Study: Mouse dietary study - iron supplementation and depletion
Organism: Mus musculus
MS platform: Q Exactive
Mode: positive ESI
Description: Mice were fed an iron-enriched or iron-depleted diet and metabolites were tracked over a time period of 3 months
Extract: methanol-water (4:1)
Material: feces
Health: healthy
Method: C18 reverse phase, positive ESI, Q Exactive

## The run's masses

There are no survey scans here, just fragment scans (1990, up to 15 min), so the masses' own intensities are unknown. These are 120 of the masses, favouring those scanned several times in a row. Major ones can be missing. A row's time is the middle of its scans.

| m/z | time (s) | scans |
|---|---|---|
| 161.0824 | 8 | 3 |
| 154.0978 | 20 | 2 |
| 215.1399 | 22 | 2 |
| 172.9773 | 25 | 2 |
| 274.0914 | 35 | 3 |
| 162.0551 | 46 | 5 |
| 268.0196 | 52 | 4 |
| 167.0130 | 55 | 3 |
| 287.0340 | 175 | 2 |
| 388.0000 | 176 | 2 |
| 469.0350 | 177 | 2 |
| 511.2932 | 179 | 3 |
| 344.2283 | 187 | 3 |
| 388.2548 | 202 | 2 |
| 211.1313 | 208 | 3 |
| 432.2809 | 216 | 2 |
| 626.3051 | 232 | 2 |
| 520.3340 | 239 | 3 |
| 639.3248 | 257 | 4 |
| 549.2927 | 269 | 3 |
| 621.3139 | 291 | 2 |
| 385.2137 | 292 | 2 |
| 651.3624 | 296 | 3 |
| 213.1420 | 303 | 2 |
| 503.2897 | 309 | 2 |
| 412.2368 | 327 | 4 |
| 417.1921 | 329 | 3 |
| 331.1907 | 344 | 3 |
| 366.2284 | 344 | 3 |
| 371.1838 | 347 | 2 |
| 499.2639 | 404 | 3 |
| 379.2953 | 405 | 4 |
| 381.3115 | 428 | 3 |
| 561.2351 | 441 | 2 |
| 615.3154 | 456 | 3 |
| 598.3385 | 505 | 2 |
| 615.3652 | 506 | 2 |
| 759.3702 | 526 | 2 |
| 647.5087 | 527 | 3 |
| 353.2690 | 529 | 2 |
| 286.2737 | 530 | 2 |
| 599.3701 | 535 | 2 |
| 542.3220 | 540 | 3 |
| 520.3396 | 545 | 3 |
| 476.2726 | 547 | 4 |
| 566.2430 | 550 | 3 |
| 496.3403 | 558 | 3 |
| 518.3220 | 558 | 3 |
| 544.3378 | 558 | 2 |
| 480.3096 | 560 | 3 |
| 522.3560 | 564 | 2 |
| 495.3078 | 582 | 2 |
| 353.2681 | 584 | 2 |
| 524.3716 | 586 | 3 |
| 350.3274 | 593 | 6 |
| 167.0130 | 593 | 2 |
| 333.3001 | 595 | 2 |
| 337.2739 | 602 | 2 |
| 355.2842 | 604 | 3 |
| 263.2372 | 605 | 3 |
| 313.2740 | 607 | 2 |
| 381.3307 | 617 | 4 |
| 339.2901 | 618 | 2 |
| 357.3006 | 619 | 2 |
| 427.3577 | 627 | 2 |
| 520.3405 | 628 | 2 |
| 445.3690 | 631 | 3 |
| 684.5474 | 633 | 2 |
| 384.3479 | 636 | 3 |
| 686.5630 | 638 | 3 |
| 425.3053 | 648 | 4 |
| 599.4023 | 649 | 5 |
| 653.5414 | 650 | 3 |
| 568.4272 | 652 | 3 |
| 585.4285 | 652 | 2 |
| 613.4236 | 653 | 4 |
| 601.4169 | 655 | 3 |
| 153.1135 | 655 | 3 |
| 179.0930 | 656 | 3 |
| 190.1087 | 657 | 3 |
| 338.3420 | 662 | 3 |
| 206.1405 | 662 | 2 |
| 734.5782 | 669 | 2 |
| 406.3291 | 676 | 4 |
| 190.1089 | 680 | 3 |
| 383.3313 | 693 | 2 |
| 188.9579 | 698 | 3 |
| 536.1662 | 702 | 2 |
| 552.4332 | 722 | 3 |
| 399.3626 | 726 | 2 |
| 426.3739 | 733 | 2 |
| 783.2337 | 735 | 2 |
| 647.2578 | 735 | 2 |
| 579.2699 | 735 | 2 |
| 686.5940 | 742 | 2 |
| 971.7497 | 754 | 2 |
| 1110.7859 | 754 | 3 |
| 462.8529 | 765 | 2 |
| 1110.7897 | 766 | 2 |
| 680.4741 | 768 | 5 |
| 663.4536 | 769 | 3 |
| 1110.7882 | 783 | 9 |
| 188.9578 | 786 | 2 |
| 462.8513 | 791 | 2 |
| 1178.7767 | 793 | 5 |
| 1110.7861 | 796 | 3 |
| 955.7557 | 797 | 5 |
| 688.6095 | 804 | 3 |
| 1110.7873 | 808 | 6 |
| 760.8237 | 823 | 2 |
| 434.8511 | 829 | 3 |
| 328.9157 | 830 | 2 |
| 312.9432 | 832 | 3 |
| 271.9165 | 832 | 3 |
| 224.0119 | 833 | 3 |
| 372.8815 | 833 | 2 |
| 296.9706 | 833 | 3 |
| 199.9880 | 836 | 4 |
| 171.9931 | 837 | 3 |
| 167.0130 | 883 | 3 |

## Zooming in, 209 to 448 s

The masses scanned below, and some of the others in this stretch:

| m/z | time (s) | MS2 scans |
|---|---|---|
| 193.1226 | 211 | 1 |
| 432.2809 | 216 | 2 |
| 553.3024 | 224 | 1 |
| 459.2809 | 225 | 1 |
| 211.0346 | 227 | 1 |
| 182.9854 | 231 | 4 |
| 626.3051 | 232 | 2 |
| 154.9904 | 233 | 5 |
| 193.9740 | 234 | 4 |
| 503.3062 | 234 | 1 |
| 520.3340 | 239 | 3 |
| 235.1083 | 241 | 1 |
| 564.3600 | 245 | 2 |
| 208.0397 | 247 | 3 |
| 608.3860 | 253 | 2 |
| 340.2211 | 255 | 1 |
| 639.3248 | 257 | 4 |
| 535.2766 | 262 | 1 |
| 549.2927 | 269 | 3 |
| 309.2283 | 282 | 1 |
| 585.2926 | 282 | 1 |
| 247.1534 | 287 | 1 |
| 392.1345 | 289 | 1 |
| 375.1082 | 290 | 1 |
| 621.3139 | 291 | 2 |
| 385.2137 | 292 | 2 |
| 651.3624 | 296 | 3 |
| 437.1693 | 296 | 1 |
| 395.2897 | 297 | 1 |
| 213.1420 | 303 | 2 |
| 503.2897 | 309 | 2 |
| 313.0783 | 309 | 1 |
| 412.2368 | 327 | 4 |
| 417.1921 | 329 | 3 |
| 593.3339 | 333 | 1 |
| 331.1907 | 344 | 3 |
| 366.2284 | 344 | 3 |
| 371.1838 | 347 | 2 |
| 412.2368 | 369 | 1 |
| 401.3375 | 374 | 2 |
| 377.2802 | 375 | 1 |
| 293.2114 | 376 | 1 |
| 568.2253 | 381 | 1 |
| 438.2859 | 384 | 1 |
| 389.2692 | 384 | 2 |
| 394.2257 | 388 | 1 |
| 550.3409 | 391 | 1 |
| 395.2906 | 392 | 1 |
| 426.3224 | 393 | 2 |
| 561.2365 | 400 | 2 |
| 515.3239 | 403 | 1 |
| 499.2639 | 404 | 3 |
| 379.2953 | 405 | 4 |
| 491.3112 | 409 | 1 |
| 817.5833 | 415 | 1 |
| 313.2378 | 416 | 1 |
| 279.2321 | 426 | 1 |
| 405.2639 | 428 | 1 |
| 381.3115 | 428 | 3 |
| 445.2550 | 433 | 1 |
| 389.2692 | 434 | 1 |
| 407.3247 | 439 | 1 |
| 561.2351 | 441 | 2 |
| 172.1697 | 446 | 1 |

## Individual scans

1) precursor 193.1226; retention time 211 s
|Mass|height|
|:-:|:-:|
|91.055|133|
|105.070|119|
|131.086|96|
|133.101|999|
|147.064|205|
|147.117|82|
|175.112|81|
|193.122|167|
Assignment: Likely Jasmonic acid, CCC=CCC1C(=O)CCC1CC(=O)O (C12H18O3, [M+H-H2O]+). (p = 0.74).
Assigned peaks:
- m/z 91.055 C7H7+
- m/z 105.070 C8H9+ loss of C4H8O2
- m/z 131.086 C10H11+ loss of C2H6O2
- m/z 133.101 C10H13+ loss of C2H4O2
- m/z 147.117 C11H15+ loss of CH2O2
- m/z 175.112 C12H15O+ loss of H2O
- m/z 193.122 precursor
Ranked candidates for C12H18O3 [M+H-H2O]+:
- Jasmonic acid, CCC=CCC1C(=O)CCC1CC(=O)O (0.74)
- other (0.26)

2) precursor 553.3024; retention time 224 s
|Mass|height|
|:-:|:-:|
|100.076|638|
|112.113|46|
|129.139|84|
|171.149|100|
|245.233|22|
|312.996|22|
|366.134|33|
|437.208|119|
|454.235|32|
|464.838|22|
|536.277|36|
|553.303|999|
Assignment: Ranked ion formulas (unconfirmed): C30H41N4O6+ 0.70. Assuming C30H41N4O6+: assigned product ions: 536.277 C30H38N3O6+, 454.235 C25H32N3O5+, 437.208 C25H29N2O5+, 366.134 C21H20NO5+, 171.149 C9H19N2O+, 129.139 C7H17N2+, 112.113 C7H14N+, 100.076 C5H10NO+. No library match.

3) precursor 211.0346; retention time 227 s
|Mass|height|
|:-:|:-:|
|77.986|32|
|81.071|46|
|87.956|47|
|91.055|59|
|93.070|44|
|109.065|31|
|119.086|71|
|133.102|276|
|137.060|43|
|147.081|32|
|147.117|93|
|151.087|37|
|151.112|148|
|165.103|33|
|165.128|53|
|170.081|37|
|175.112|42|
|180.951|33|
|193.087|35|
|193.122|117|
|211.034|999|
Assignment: No formula scored well. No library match.

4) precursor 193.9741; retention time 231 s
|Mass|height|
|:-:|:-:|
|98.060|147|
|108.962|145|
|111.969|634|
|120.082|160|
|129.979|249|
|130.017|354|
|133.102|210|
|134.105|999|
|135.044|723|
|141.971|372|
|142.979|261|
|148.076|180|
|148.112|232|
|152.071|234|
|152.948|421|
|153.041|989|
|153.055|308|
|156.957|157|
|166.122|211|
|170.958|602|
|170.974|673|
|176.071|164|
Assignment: Reads as inorganic or metal-containing ion. A better scan would help confirm this. (p = 0.78)

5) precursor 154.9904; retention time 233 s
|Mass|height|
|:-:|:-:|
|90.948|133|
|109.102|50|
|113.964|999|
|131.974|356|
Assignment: Likely iron adduct ion: FeC4H7N2O+. (p = 0.92)

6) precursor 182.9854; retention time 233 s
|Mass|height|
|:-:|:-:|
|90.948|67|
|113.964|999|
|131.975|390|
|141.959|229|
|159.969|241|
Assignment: Reads as inorganic or metal-containing ion. (p = 0.80)

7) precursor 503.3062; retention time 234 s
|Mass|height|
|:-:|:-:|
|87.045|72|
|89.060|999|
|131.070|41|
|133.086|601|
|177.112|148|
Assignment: [M+H]+, C22H46O12, OCCOCCOCCOCCOCCOCCOCCOCCOCCOCCOCCO, undecaethylene glycol [level 2].
Assigned peaks:
- m/z 87.045 C4H7O2+
- m/z 89.060 C4H9O2+
- m/z 131.070 C6H11O3+
- m/z 133.086 C6H13O3+
- m/z 177.112 C8H17O4+

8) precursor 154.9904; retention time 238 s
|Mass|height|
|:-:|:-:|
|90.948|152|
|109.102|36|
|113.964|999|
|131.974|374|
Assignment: Likely iron adduct ion: FeC4H7N2O+. (p = 0.92)

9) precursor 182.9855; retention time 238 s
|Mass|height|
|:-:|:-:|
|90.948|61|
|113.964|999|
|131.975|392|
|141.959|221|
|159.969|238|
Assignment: Reads as inorganic or metal-containing ion. (p = 0.80)

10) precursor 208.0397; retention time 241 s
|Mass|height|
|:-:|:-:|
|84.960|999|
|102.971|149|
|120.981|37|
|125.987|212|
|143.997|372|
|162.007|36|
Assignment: Likely calcium adduct ion: CaC7H10N3O2+. (p = 0.80)

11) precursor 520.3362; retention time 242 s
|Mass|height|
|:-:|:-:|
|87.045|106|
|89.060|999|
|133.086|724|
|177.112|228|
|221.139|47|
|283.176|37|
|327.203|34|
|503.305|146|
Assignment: Elutes with scan 7, and together they fit one molecule, C22H46O12, as [M+H]+ there and [M+NH4]+ here. From this scan alone: Small ions: 133.086 C6H13O3+, 89.060 C4H9O2+, 87.045 C4H7O2+. Possible markers: 133.086 (polyethylene glycol unit), 89.060 (polyethylene glycol unit). Ranked ion formulas (unconfirmed): C24H52NNaO7P+ 0.11. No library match.

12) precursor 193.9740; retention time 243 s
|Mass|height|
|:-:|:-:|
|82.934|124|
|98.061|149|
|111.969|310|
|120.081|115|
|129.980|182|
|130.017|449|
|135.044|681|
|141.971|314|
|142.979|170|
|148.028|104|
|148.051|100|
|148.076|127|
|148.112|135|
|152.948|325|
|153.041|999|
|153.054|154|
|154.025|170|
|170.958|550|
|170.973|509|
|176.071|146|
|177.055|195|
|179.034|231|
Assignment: Reads as inorganic or metal-containing ion. A better scan would help confirm this. (p = 0.78)

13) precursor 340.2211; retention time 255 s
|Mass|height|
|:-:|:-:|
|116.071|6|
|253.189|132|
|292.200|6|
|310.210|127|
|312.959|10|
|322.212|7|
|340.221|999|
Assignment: Losses from the precursor: CH2O to 310.210. Ranked ion formulas (unconfirmed): C15H31N3NaO4+ 0.10. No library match.

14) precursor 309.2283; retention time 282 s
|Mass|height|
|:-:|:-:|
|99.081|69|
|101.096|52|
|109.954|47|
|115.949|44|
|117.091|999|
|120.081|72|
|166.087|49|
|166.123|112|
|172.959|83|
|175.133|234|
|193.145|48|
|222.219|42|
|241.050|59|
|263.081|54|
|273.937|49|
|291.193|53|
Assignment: Small ions: 166.123 C10H16NO+, 120.081 C8H10N+, 117.091 C6H13O2+, 101.096 C6H13O+, 99.081 C6H11O+. Ranked ion formulas (unconfirmed): C16H29N4O2+ 0.31. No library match.

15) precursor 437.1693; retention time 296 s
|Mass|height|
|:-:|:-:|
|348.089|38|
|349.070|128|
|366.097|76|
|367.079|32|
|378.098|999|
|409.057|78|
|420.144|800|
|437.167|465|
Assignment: Losses from the precursor: NH3 to 420.144, C3H9N to 378.098. No formula scored well. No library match.

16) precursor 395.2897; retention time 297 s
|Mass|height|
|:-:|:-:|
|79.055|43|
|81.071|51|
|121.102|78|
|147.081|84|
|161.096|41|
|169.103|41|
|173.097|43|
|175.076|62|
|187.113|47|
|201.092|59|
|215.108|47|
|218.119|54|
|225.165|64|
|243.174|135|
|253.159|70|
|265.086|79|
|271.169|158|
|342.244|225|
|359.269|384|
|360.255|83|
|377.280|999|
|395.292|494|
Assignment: Ion C22H39N2O4+, likely [M+H]+ of C22H38N2O4; structure open. (p = 0.89).
Assigned peaks:
- m/z 79.055 C6H7+
- m/z 81.071 C6H9+
- m/z 121.102 C9H13+
- m/z 147.081 C10H11O+
- m/z 161.096 C11H13O+
- m/z 169.103 C13H13+
- m/z 173.097 C12H13O+
- m/z 175.076 C11H11O2+
- m/z 187.113 C13H15O+
- m/z 201.092 C13H13O2+
- m/z 215.108 C14H15O2+
- m/z 342.244 C22H32NO2+ loss of 2 H2O + NH3
- m/z 360.255 C22H34NO3+ loss of H2O + NH3
- m/z 377.280 C22H37N2O3+ loss of H2O
- m/z 395.292 precursor

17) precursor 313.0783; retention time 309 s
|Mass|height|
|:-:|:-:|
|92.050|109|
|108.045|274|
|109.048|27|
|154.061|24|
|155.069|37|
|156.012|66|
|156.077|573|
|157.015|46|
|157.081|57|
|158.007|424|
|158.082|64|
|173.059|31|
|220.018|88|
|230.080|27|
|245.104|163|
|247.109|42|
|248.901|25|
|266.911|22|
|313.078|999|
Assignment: Small ions: 158.082 C7H12NO3+, 156.077 C6H10N3O2+, 108.045 C6H6NO+, 92.050 C6H6N+. No formula scored well. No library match.

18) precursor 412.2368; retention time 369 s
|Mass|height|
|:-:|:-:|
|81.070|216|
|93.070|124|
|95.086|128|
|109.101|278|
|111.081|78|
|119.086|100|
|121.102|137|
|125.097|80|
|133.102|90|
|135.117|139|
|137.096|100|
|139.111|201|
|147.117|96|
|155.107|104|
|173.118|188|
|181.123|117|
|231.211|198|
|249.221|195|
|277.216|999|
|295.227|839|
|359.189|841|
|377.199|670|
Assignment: Ion C18H38NO7S+, likely [M+NH4]+ of C18H34O7S; structure open. (p = 0.88).
Assigned peaks:
- m/z 81.070 C6H9+
- m/z 93.070 C7H9+
- m/z 95.086 C7H11+
- m/z 109.101 C8H13+
- m/z 111.081 C7H11O+
- m/z 119.086 C9H11+
- m/z 121.102 C9H13+
- m/z 125.097 C8H13O+
- m/z 133.102 C10H13+
- m/z 135.117 C10H15+
- m/z 137.096 C9H13O+
- m/z 139.111 C9H15O+
- m/z 147.117 C11H15+
- m/z 155.107 C9H15O2+
- m/z 173.118 C9H17O3+
- m/z 181.123 C11H17O2+
- m/z 231.211 C17H27+
- m/z 249.221 C17H29O+
- m/z 359.189 C18H31O5S+ loss of 2 H2O + NH3

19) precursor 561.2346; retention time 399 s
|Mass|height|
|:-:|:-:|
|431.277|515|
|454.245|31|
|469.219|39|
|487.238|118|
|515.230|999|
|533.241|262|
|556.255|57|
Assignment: Losses from the precursor: CO to 533.241, CH2O2 to 515.230. No formula scored well. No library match.

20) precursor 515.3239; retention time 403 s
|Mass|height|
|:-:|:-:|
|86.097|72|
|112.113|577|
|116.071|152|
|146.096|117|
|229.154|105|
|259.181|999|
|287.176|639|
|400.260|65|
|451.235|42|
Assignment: Ion C28H43N4O5+, likely [M+H]+ of C28H42N4O5; structure open. (p = 0.85).
Assigned peaks:
- m/z 86.097 C5H12N+
- m/z 112.113 C7H14N+
- m/z 116.071 C5H10NO2+
- m/z 146.096 C10H12N+
- m/z 259.181 C16H23N2O+
- m/z 287.176 C17H23N2O2+
- m/z 400.260 C23H34N3O3+

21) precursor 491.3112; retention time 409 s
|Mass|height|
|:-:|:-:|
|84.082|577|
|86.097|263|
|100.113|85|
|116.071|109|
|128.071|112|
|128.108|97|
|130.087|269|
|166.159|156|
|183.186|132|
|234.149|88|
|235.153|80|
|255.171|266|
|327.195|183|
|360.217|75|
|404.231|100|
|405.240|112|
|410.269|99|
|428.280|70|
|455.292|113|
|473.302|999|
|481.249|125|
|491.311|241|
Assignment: Tentative composition C27H43N2O6+. (p = 0.77).
Assigned peaks:
- m/z 84.082 C5H10N+
- m/z 86.097 C5H12N+
- m/z 100.113 C6H14N+
- m/z 116.071 C5H10NO2+
- m/z 128.071 C6H10NO2+
- m/z 128.108 C7H14NO+
- m/z 130.087 C6H12NO2+
- m/z 166.159 C11H20N+
- m/z 183.186 C11H23N2+
- m/z 234.149 C14H20NO2+
- m/z 255.171 C13H23N2O3+
- m/z 360.217 C21H30NO4+
- m/z 405.240 C22H33N2O5+ loss of C5H10O
- m/z 428.280 C26H38NO4+ loss of CH5NO2
- m/z 455.292 C27H39N2O4+ loss of 2 H2O
- m/z 473.302 C27H41N2O5+ loss of H2O
- m/z 491.311 precursor

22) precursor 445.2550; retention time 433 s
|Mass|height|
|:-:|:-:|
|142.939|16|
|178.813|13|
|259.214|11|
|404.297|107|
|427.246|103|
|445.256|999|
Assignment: The ion is C24H38NaO6+. This ion alone may not settle the call.

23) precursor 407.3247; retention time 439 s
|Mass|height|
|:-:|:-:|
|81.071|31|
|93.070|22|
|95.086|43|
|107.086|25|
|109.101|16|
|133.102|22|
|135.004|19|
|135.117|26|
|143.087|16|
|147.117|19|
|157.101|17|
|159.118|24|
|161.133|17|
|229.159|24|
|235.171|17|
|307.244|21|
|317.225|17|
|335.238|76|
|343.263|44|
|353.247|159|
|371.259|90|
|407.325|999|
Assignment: Tentative composition C22H44N2NaO3+. This ion alone may not settle the call.

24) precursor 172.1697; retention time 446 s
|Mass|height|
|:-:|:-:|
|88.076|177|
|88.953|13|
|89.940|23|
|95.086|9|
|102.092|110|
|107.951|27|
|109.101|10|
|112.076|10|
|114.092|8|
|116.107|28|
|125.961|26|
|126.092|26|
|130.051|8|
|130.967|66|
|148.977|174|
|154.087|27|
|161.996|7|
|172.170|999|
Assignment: Ion C10H22NO+, likely [M+H]+ of C10H21NO; structure open.

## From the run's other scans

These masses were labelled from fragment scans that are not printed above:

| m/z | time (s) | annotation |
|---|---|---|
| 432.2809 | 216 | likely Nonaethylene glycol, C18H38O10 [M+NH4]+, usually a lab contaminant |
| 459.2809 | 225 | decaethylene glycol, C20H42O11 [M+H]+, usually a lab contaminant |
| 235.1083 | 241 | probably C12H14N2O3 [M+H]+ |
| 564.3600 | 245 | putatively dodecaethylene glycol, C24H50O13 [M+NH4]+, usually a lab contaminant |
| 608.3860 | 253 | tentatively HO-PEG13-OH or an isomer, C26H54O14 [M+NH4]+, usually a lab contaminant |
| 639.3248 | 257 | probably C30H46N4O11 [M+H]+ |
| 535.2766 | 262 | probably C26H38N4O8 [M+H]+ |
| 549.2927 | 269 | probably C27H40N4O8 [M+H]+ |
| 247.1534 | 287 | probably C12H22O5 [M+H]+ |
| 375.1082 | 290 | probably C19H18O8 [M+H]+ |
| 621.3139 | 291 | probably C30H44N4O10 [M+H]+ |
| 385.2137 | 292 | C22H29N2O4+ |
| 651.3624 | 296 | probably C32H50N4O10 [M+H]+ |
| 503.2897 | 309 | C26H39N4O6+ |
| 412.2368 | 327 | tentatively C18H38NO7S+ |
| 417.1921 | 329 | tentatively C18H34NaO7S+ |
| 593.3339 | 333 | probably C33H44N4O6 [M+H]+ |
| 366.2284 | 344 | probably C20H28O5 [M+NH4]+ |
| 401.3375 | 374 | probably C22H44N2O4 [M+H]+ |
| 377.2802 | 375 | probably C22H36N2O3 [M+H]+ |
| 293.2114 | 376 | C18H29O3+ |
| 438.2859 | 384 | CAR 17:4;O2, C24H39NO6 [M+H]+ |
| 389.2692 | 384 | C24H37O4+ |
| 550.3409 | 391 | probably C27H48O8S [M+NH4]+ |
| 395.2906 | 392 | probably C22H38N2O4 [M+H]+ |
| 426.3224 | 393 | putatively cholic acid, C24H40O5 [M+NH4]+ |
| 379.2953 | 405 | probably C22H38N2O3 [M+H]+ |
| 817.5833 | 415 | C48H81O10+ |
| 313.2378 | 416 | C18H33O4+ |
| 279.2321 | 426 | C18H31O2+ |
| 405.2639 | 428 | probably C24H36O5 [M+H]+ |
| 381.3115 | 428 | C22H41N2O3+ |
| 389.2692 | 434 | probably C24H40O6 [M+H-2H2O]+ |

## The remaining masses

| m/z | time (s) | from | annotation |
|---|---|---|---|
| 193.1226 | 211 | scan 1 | likely Jasmonic acid, C12H18O3 [M+H-H2O]+ |
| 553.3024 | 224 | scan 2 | not assigned |
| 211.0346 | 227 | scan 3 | not assigned |
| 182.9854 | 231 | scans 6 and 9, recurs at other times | probably an inorganic or metal-containing ion (perhaps background, or a peak's tail) |
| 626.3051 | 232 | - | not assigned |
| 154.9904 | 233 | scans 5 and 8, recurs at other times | probably an iron adduct ion (perhaps background, or a peak's tail) |
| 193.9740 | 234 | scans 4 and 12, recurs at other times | probably an inorganic or metal-containing ion (perhaps background, or a peak's tail) |
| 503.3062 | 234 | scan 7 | putatively undecaethylene glycol, C22H46O12 [M+H]+, usually a lab contaminant |
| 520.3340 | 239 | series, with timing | probably [M+NH4]+ of the molecule that gives 503.3062 (putatively undecaethylene glycol), usually a lab contaminant |
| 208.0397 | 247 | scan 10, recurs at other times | probably a calcium adduct ion (perhaps background, or a peak's tail) |
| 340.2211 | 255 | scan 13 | not assigned |
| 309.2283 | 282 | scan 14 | not assigned |
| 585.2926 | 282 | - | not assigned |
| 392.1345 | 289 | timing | probably [M+NH4]+ of the molecule that gives 375.1082 (C19H18O8) |
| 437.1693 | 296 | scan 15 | not assigned |
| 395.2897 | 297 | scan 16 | probably C22H38N2O4 [M+H]+ |
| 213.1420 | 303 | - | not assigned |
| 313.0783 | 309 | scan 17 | not assigned |
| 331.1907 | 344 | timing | probably [M+H-H2O]+ of the molecule that gives 366.2284 (C20H28O5) |
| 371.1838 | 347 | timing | probably [M+Na]+ of the molecule that gives 366.2284 (C20H28O5) |
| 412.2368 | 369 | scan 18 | probably C18H34O7S [M+NH4]+ |
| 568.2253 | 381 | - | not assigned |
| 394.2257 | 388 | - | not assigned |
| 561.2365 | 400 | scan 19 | not assigned |
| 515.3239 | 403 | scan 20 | probably C28H42N4O5 [M+H]+ |
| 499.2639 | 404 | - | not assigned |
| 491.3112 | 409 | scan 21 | tentatively C27H43N2O6+ |
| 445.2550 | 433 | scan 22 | probably C24H38NaO6+ |
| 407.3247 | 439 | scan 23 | tentatively C22H44N2NaO3+ |
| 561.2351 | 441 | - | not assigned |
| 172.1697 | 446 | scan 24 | probably C10H21NO [M+H]+ |

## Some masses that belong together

- At 234 s, 2 masses probably come from one molecule, putatively undecaethylene glycol (C22H46O12), usually a lab contaminant: 503.3062 [M+H]+ and 520.3340 [M+NH4]+.
- At 290 s, 2 masses probably come from one molecule, C19H18O8: 375.1082 [M+H]+ and 392.1345 [M+NH4]+.
- At 344 s, 3 masses probably come from one molecule, C20H28O5: 366.2284 [M+NH4]+, 371.1838 [M+Na]+ and 331.1907 [M+H-H2O]+.